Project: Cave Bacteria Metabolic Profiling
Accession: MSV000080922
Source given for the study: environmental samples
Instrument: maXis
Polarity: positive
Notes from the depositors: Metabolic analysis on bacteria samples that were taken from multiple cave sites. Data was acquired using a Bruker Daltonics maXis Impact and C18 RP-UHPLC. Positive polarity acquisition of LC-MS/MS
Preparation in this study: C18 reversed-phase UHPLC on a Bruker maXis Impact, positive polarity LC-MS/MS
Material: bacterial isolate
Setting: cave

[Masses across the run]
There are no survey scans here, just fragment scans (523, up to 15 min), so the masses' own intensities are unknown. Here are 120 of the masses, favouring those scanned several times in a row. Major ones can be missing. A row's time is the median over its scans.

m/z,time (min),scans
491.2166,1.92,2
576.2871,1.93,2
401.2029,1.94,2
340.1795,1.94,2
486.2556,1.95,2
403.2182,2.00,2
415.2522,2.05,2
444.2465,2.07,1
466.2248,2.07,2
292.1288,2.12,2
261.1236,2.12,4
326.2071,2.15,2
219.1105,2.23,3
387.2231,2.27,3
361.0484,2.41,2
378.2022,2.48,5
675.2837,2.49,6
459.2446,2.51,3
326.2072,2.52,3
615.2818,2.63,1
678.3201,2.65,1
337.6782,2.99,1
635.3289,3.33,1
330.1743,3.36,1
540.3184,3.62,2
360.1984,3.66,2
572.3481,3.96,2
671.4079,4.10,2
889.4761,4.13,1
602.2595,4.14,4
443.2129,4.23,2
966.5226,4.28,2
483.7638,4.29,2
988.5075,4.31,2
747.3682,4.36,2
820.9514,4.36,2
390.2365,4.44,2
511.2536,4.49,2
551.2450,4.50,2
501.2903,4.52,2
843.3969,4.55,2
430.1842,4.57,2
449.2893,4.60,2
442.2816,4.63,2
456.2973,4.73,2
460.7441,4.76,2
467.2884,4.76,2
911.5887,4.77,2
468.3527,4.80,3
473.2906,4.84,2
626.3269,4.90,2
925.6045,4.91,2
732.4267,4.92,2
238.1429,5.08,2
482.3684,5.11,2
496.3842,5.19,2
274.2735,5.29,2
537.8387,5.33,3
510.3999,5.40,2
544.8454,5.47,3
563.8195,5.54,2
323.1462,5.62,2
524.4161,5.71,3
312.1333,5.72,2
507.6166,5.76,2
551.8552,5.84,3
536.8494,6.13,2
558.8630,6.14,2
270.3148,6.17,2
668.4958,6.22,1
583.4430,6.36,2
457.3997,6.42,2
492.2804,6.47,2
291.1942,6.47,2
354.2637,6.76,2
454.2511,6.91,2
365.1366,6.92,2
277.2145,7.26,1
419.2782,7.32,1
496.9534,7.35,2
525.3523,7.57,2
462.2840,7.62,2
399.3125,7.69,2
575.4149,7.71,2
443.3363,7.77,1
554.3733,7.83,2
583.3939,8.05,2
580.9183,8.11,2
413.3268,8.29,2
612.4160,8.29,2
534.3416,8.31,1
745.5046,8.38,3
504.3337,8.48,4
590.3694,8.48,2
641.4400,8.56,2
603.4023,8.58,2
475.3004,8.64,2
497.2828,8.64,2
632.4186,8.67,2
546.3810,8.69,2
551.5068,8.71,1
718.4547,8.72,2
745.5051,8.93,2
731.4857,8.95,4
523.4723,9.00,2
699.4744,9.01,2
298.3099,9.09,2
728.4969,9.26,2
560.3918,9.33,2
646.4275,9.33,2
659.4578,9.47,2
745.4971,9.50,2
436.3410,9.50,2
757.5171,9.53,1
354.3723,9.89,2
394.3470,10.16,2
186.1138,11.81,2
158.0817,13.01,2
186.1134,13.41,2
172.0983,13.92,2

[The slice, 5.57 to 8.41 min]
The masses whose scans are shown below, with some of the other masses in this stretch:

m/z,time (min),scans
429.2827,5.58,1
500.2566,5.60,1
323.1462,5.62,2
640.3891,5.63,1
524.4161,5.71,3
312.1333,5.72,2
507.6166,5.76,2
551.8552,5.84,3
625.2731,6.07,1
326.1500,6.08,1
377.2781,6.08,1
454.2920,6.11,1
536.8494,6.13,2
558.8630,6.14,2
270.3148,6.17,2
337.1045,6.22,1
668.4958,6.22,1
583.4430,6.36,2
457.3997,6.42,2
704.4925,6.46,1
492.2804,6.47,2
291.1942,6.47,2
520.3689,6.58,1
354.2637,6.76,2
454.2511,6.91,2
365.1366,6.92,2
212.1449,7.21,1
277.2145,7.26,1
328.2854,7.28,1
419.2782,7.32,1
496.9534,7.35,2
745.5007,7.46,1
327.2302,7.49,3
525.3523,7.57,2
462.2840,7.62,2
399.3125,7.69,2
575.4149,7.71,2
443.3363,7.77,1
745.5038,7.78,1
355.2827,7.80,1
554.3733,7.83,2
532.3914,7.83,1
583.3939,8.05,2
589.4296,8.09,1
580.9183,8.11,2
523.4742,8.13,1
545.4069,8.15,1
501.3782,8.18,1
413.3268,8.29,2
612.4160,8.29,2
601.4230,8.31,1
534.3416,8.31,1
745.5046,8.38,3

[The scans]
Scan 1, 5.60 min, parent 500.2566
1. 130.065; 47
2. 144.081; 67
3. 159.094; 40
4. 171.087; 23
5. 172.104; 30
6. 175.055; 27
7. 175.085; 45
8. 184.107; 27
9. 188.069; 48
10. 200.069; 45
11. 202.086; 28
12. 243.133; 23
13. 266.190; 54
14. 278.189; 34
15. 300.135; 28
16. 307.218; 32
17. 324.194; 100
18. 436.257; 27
No formula scored well. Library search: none.

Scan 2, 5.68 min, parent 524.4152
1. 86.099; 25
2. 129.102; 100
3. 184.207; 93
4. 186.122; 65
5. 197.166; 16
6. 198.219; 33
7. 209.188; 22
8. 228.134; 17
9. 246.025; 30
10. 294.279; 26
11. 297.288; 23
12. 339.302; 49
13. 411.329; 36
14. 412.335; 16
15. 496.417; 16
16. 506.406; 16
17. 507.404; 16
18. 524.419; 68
C28H54N5O4+; most likely C28H53N5O4 as [M+H]+. No structure assigned. Likely class: Carboxylic acids and derivatives.
Annotated peaks:
524.419 C28H54N5O4+ precursor
506.406 C28H52N5O3+ (loss of H2O)
496.417 C27H54N5O3+ (loss of CO)
411.329 C22H43N4O3+
297.288 C18H37N2O+
294.279 C19H36NO+
228.134 C10H18N3O3+
197.166 C11H21N2O+
186.122 C8H16N3O2+
184.207 C12H26N+
129.102 C6H13N2O+
Structure candidates for C28H53N5O4 [M+H]+, most likely first:
CCCCCCCCCCCC1CC(=O)NCC(=O)NC(CCCCN)C(=O)NC(C(C)CC)C(=O)N1 0.04
CCCCCCCCCCCC1CC(=O)NCC(=O)NC(CCCCN)C(=O)NC(CC(C)C)C(=O)N1 0.03
CCC(C)C1NC(=O)C(CCCCN)NC(=O)CNC(=O)CC(CCCCCCCCC(C)C)NC1=O (in silico) 0.03
none of these 0.90

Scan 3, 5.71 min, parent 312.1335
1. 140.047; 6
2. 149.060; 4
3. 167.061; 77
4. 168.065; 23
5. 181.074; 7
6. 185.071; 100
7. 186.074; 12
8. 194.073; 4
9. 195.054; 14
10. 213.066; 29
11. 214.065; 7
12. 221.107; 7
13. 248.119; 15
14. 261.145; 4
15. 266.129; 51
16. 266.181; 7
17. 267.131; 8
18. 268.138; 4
Tentatively CC(C)C(NC(=O)c1cc2c(cn1)[nH]c1ccccc12)C(=O)O (C17H17N3O3, [M+H]+).
Annotated peaks:
266.129 C16H16N3O+ (loss of CH2O2)
248.119 C16H14N3+ (loss of CH2O2 + H2O)
221.107 C15H13N2+ (loss of C2H5NO3)
213.066 C12H9N2O2+ (loss of C5H9NO)
195.054 C12H7N2O+
185.071 C11H9N2O+
167.061 C11H7N2+
149.060 C9H9O2+
Structure candidates for C17H17N3O3 [M+H]+, most likely first:
CC(C)C(NC(=O)c1cc2c(cn1)[nH]c1ccccc12)C(=O)O 0.56
CC(C)C(NC(=O)c1nccc2c1[nH]c1ccccc12)C(=O)O (in silico) 0.05
none of these 0.39

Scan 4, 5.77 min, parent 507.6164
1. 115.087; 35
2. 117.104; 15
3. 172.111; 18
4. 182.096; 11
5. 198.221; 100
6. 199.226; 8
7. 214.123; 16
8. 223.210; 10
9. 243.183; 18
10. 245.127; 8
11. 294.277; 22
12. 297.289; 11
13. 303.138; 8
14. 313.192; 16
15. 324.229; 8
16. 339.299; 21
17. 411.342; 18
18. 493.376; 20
Fragments with one fitting formula: 117.104 C5H13N2O+, 115.087 C5H11N2O+. No formula scored well. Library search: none.

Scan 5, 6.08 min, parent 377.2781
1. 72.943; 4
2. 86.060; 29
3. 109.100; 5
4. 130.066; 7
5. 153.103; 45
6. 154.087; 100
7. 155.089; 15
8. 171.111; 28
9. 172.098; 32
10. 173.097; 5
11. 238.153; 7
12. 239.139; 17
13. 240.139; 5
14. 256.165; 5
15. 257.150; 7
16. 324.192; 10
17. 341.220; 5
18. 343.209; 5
Fragments with one fitting formula: 86.060 C4H8NO+. Candidate ion formulas, none certain: C22H37N2O3+, score 0.34. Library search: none.

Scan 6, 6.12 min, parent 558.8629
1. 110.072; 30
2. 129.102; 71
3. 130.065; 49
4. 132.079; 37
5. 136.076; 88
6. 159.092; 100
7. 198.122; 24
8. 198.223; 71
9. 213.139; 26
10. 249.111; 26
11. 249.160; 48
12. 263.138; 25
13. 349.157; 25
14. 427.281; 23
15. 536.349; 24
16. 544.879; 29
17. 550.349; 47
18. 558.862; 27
No formula scored well. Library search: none.

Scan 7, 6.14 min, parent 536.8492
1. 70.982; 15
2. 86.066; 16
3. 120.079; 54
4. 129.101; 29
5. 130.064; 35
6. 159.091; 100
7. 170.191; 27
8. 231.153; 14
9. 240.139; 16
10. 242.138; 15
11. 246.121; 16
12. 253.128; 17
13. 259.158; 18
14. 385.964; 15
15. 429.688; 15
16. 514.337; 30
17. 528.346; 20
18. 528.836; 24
Fragments with one fitting formula: 170.191 C11H24N+. No formula scored well. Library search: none.

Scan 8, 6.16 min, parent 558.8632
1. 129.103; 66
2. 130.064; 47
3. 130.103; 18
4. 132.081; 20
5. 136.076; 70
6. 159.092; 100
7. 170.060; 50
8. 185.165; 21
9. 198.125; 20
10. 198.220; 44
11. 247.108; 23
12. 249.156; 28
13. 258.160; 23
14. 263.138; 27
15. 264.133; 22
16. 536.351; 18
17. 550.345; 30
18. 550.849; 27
No formula scored well. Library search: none.

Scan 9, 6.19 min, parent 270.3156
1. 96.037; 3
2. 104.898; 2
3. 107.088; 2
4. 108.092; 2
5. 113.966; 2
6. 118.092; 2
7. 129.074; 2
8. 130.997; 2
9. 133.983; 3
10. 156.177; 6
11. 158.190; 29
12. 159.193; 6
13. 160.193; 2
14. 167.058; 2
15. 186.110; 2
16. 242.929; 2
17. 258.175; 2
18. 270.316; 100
Tentative composition C18H40N+.
Annotated peaks:
270.316 C18H40N+ precursor
158.190 C10H24N+
156.177 C10H22N+

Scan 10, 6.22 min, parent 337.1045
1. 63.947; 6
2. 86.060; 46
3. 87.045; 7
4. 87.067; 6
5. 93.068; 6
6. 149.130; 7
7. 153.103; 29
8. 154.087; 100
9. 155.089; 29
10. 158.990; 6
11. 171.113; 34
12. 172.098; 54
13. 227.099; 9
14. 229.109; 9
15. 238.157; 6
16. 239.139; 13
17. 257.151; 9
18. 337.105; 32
Fragments with one fitting formula: 87.045 C4H7O2+, 86.060 C4H8NO+. Candidate ion formulas, none certain: C12H21N2O7S+, score 0.08. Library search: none.

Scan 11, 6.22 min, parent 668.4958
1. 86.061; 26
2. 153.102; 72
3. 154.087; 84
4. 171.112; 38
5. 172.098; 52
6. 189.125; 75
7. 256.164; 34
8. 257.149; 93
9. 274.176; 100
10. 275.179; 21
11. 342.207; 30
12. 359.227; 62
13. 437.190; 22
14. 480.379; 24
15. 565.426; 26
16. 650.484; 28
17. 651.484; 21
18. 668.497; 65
C35H66N5O7+; most likely C35H65N5O7 as [M+H]+. No structure assigned.
Annotated peaks:
668.497 C35H66N5O7+ precursor
650.484 C35H64N5O6+ (loss of H2O)
565.426 C32H57N2O6+
342.207 C21H28NO3+
274.176 C12H24N3O4+
257.149 C12H21N2O4+
189.125 C8H17N2O3+
172.098 C8H14NO3+
171.112 C8H15N2O2+
154.087 C8H12NO2+
153.102 C8H13N2O+
86.061 C4H8NO+
Structure candidates for C35H65N5O7 [M+H]+, most likely first:
CCCCCCCCCCCCCCC(=O)NCCCC(=O)NCCCC(=O)NCCCC(=O)NCCCC(=O)NCCCC(=O)O (in silico) 0.13
none of these 0.87

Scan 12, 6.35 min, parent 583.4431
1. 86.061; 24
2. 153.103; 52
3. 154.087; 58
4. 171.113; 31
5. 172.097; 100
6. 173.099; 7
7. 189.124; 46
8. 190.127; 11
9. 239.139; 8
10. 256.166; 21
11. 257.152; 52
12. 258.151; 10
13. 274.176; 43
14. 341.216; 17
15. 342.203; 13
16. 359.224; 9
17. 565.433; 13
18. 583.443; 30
C31H59N4O6+; most likely C31H58N4O6 as [M+H]+. No structure assigned.
Annotated peaks:
583.443 C31H59N4O6+ precursor
565.433 C31H57N4O5+ (loss of H2O)
342.203 C16H28N3O5+
341.216 C16H29N4O4+
274.176 C12H24N3O4+
258.151 C16H20NO2+
256.166 C12H22N3O3+
239.139 C12H19N2O3+
189.124 C8H17N2O3+
172.097 C8H14NO3+
171.113 C8H15N2O2+
154.087 C8H12NO2+
153.103 C8H13N2O+
86.061 C4H8NO+
Structure candidates for C31H58N4O6 [M+H]+, most likely first:
CCCCCCCCCCCCCCC(=O)NCCCC(=O)NCCCC(=O)NCCCC(=O)NCCCC(=O)O (in silico) 0.12
none of these 0.88

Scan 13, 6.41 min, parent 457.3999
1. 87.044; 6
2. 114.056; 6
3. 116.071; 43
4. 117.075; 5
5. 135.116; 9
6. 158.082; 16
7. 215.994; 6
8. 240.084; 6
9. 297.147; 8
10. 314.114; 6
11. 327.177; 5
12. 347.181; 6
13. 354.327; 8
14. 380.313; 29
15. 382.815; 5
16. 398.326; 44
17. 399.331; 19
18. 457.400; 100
Losses from the precursor: C3H9N to 398.326. Fragments with one fitting formula: 116.071 C5H10NO2+, 114.056 C5H8NO2+, 87.044 C4H7O2+. Candidate ion formulas, none certain: C26H53N2O4+, score 0.22. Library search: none.

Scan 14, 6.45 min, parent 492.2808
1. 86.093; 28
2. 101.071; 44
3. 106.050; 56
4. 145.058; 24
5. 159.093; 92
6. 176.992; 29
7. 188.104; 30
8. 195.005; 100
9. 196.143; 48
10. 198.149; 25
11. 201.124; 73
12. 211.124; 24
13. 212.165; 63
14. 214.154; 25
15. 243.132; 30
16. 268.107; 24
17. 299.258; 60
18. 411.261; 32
Fragments with one fitting formula: 101.071 C4H9N2O+. No formula scored well. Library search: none.

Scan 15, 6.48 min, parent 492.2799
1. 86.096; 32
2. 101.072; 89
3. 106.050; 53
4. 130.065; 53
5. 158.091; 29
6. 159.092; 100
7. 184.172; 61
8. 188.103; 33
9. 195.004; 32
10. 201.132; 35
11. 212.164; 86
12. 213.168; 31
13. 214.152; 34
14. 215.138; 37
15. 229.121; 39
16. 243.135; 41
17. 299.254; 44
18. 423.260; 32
Fragments with one fitting formula: 101.072 C4H9N2O+, 86.096 C5H12N+. Possible markers: 86.096 (leucine or isoleucine immonium). No formula scored well. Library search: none.

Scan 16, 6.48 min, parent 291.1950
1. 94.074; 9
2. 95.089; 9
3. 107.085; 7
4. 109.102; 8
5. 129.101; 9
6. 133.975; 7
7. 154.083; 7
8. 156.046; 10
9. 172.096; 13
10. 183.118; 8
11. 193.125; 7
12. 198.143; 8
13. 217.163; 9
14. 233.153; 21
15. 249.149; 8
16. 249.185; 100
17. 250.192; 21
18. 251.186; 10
Tentative composition C18H27O3+.
Annotated peaks:
249.185 C16H25O2+ (loss of C2H2O)
249.149 C15H21O3+ (loss of C3H6)
233.153 C15H21O2+ (loss of C3H6O)
109.102 C8H13+
107.085 C8H11+
Structure candidates for C18H26O3 [M+H]+, most likely first:
Inocoterone acetate, CCC1=C2CCC3(C)C(OC(C)=O)CCC3C2CCC1=O 0.46
none of these 0.54

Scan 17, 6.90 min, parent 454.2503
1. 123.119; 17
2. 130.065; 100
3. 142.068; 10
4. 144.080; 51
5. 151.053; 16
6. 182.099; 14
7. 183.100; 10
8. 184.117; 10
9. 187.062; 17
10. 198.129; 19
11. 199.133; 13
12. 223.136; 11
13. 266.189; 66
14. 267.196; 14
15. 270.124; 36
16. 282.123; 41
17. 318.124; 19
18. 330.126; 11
Fragments with one fitting formula: 123.119 C9H15+. No formula scored well. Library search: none.

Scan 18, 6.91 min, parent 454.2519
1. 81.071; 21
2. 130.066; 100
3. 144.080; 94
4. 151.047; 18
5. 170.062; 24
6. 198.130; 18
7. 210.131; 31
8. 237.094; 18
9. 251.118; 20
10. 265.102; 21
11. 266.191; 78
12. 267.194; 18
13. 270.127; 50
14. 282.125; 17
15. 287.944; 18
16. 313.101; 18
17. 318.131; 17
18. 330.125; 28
Fragments with one fitting formula: 81.071 C6H9+. Candidate ion formulas, none certain: C26H36N3O2S+, score 0.14. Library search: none.

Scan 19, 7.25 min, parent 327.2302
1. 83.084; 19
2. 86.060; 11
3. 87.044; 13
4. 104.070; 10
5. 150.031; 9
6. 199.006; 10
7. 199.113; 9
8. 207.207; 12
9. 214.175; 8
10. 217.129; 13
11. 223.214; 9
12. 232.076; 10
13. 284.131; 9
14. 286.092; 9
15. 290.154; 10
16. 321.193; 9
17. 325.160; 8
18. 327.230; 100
Tentative composition C22H31O2+. This scan alone may not settle the call.

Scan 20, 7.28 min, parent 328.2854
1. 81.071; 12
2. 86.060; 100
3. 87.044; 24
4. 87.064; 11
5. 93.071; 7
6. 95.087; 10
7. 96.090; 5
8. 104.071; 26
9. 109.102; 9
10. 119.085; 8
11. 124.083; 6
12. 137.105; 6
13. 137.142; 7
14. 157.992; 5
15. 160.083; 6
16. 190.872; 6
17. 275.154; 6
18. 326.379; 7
C19H38NO3+; most likely C19H37NO3 as [M+H]+. No structure assigned. Likely class: Fatty Acyls.
Annotated peaks:
119.085 C9H11+
109.102 C8H13+
104.071 C4H10NO2+
95.087 C7H11+
93.071 C7H9+
87.044 C4H7O2+
86.060 C4H8NO+
81.071 C6H9+
Structure candidates for C19H37NO3 [M+H]+, most likely first:
GABA-C15:0, CCCCCCCCCCCCCCC(=O)NCCCC(=O)O (in silico) 0.10
none of these 0.90

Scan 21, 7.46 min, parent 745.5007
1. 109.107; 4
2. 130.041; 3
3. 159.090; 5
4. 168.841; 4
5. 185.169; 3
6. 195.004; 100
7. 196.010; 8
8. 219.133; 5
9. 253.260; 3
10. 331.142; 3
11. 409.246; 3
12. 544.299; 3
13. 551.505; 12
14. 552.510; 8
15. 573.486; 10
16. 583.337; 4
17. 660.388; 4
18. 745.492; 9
Tentative composition C38H75NaO10P+.
Annotated peaks:
745.492 C38H75NaO10P+ precursor
219.133 C12H20NaO2+

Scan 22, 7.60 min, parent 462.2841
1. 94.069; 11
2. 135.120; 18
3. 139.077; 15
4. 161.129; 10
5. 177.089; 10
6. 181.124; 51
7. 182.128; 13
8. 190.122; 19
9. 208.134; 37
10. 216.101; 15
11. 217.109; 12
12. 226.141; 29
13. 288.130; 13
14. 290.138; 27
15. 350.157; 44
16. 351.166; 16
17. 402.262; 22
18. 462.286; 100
Losses from the precursor: C2H4O2 to 402.262. No formula scored well. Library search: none.

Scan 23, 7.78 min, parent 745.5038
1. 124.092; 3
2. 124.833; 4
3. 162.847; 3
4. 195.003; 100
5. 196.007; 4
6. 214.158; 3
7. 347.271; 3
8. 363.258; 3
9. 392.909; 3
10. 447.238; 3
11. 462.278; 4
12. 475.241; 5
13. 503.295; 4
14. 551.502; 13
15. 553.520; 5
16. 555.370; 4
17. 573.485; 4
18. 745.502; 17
Tentative composition C38H75NaO10P+.
Annotated peaks:
745.502 C38H75NaO10P+ precursor
555.370 C27H56O9P+
553.520 C35H69O4+
475.241 C21H41NaO8P+

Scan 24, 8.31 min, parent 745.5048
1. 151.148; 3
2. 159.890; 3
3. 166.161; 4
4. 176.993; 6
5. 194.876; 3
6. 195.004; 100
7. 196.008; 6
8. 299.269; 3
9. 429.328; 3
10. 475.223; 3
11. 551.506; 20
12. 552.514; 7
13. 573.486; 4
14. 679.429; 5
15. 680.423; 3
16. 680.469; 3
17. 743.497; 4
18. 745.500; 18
Tentative composition C38H75NaO10P+. Likely class: Glycerophospholipids.

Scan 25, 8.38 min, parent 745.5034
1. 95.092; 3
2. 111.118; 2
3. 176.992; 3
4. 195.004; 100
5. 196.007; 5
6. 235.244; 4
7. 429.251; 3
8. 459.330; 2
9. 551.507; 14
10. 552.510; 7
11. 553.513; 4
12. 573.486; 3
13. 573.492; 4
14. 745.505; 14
C38H75NaO10P+; most likely C38H75O10P as [M+Na]+. No structure assigned. Likely class: Glycerophospholipids.
Annotated peaks:
745.505 C38H75NaO10P+ precursor
235.244 C17H31+

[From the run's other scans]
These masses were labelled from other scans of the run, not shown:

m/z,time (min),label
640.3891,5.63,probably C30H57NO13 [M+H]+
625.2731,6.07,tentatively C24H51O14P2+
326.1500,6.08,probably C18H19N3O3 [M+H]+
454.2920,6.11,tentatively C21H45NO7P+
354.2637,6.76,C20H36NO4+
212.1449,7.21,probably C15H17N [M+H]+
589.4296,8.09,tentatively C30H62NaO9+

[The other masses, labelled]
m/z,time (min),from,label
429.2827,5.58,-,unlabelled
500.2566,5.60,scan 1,unlabelled
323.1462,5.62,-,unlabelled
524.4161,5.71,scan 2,probably C28H53N5O4 [M+H]+
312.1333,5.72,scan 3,"tentatively CC(C)C(NC(=O)c1cc2c(cn1)[nH]c1ccccc12)C(=O)O, C17H17N3O3 [M+H]+"
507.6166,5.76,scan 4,unlabelled
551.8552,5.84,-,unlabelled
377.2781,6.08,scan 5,unlabelled
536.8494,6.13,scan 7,unlabelled
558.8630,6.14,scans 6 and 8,unlabelled
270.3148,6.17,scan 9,tentatively C18H40N+
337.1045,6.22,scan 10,unlabelled
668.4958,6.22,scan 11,probably C35H65N5O7 [M+H]+
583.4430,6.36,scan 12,probably C31H58N4O6 [M+H]+
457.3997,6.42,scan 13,unlabelled
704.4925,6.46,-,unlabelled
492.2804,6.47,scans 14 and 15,unlabelled
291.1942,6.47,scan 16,tentatively C18H27O3+
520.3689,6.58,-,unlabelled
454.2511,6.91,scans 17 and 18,unlabelled
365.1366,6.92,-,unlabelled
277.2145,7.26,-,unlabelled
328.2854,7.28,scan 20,probably C19H37NO3 [M+H]+
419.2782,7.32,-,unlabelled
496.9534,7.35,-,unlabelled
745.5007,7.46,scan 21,tentatively C38H75NaO10P+
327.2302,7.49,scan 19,tentatively C22H31O2+
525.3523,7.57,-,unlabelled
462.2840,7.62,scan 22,unlabelled
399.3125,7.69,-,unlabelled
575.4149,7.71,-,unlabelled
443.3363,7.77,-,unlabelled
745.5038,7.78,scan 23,tentatively C38H75NaO10P+
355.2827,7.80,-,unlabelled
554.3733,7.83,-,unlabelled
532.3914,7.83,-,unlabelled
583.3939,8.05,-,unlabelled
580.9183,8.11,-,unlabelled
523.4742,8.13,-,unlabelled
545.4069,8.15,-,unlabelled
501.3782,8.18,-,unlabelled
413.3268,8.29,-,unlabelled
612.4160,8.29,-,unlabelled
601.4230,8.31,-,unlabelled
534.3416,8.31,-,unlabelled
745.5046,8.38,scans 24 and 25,probably C38H75O10P [M+Na]+